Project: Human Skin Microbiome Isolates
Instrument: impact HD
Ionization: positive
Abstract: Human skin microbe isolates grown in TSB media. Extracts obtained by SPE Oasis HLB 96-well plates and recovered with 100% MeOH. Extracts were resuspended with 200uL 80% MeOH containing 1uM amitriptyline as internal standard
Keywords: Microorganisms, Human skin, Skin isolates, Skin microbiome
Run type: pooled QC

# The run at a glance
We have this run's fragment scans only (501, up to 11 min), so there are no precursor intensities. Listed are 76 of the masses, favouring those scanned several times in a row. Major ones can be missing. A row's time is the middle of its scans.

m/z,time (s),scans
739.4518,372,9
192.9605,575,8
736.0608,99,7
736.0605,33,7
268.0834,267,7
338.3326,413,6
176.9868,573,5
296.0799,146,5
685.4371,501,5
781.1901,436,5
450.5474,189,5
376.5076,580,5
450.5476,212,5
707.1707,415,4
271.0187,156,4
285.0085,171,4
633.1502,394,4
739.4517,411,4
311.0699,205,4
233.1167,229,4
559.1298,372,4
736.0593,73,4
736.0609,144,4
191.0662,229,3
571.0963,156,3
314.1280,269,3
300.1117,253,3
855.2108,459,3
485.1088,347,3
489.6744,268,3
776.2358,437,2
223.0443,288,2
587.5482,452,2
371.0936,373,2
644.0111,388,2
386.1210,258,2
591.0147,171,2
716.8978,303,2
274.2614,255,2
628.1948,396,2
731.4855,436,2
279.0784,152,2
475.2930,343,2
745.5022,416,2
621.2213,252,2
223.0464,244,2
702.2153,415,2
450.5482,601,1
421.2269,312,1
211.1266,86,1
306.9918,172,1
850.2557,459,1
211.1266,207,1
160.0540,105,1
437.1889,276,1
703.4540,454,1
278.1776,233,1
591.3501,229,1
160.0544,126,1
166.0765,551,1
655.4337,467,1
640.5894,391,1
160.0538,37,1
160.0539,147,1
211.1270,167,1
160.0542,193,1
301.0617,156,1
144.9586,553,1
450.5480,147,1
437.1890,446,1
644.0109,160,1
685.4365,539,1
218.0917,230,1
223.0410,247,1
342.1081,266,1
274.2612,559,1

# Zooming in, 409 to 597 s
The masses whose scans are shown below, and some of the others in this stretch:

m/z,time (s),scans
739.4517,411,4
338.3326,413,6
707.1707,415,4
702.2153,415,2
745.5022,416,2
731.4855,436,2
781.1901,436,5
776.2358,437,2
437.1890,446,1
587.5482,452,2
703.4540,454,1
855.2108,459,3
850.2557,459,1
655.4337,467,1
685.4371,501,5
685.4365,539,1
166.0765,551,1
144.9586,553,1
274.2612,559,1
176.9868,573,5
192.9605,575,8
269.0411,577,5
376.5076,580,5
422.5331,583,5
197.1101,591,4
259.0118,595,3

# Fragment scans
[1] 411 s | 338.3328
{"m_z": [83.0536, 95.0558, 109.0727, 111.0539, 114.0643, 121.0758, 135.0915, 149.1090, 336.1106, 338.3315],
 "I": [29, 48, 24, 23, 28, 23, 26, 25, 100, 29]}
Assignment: Not annotated.

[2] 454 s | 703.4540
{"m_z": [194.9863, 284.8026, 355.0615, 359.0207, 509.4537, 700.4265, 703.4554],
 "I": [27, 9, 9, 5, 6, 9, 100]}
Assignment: Ion formula probably C35H69NaO10P+. This ion alone may not settle the call.

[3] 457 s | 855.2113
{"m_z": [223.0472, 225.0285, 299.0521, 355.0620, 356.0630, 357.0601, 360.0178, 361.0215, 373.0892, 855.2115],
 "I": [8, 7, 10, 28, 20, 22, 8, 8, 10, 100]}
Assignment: Ion formula probably C42H40NaO18+.
Fragment ions:
  m/z 299.0521 C14H12NaO6+
  m/z 357.0601 C18H13O8+
  m/z 373.0892 C17H18NaO8+
  m/z 855.2115 precursor

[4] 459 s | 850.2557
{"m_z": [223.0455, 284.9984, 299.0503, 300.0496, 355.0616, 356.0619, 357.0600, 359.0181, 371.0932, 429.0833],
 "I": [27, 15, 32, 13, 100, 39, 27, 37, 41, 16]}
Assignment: Ion formula probably C42H44NO18+. This ion alone may not settle the call.
Fragment ions:
  m/z 223.0455 C7H11O8+
  m/z 300.0496 C15H10NO6+
  m/z 356.0619 C14H14NO10+
  m/z 357.0600 C18H13O8+
  m/z 429.0833 C24H15NO7+•

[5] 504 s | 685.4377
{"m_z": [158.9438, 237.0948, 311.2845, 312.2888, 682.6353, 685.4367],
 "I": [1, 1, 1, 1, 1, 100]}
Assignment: Ion formula C42H63NaO4P+; adduct and structure open. This ion alone may not settle the call.

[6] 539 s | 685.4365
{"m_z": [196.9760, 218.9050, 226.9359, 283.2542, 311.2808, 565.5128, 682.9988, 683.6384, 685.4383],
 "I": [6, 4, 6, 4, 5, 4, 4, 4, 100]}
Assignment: Ion formula probably C42H63NaO4P+. This ion alone may not settle the call.

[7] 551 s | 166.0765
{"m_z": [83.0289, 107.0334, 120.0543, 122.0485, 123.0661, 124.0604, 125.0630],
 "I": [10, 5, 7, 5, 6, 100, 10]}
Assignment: Unassigned.

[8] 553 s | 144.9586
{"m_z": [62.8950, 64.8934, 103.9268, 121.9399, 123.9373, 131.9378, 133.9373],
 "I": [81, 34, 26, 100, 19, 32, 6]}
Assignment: Likely inorganic or metal-containing ion.

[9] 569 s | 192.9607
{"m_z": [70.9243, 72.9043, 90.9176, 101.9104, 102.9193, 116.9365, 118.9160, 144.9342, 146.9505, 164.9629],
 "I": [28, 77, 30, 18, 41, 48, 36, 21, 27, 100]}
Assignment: Likely inorganic or metal-containing ion.

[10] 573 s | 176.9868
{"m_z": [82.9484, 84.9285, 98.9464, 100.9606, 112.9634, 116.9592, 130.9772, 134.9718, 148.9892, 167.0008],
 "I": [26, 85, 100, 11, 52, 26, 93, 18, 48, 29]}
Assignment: Likely inorganic or metal-containing ion.

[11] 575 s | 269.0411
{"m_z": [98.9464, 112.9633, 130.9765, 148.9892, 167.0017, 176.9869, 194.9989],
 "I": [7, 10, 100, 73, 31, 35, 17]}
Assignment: Likely inorganic or metal-containing ion.

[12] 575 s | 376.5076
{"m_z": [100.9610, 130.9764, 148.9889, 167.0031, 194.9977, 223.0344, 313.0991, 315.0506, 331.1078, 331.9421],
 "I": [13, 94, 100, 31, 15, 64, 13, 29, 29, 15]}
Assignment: Likely inorganic or metal-containing ion. A better scan would help confirm this.

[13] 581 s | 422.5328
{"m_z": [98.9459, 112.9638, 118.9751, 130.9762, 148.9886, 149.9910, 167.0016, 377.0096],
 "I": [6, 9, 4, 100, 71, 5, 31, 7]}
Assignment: Likely inorganic or metal-containing ion.

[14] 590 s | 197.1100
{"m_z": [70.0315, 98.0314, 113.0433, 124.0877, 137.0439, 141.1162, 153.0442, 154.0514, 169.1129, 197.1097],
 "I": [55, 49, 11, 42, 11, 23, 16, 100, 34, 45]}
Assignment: Likely inorganic or metal-containing ion. A better scan would help confirm this.

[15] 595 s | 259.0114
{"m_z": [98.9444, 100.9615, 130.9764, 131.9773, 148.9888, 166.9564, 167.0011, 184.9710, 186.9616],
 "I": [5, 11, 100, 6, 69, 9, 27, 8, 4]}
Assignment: Likely inorganic or metal-containing ion. A better scan would help confirm this.

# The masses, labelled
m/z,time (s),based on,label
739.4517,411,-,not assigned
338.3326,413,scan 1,not assigned
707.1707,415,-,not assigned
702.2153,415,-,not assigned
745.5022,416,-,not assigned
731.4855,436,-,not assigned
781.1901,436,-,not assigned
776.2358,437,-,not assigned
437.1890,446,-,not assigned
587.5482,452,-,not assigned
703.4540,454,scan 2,tentatively C35H69NaO10P+
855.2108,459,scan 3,tentatively C42H40NaO18+
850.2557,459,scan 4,tentatively C42H44NO18+
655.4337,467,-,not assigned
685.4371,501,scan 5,probably C42H63NaO4P+
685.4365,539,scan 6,tentatively C42H63NaO4P+
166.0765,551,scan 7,not assigned
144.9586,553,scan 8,probably an inorganic or metal-containing ion
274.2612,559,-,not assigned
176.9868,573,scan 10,probably an inorganic or metal-containing ion
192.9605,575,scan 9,probably an inorganic or metal-containing ion
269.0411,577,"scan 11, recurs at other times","probably an inorganic or metal-containing ion (perhaps background, or a peak's tail)"
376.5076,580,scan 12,probably an inorganic or metal-containing ion
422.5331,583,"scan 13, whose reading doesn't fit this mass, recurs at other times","not assigned (perhaps background, or a peak's tail)"
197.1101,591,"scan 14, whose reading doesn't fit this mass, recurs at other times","not assigned (perhaps background, or a peak's tail)"
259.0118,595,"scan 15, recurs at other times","probably an inorganic or metal-containing ion (perhaps background, or a peak's tail)"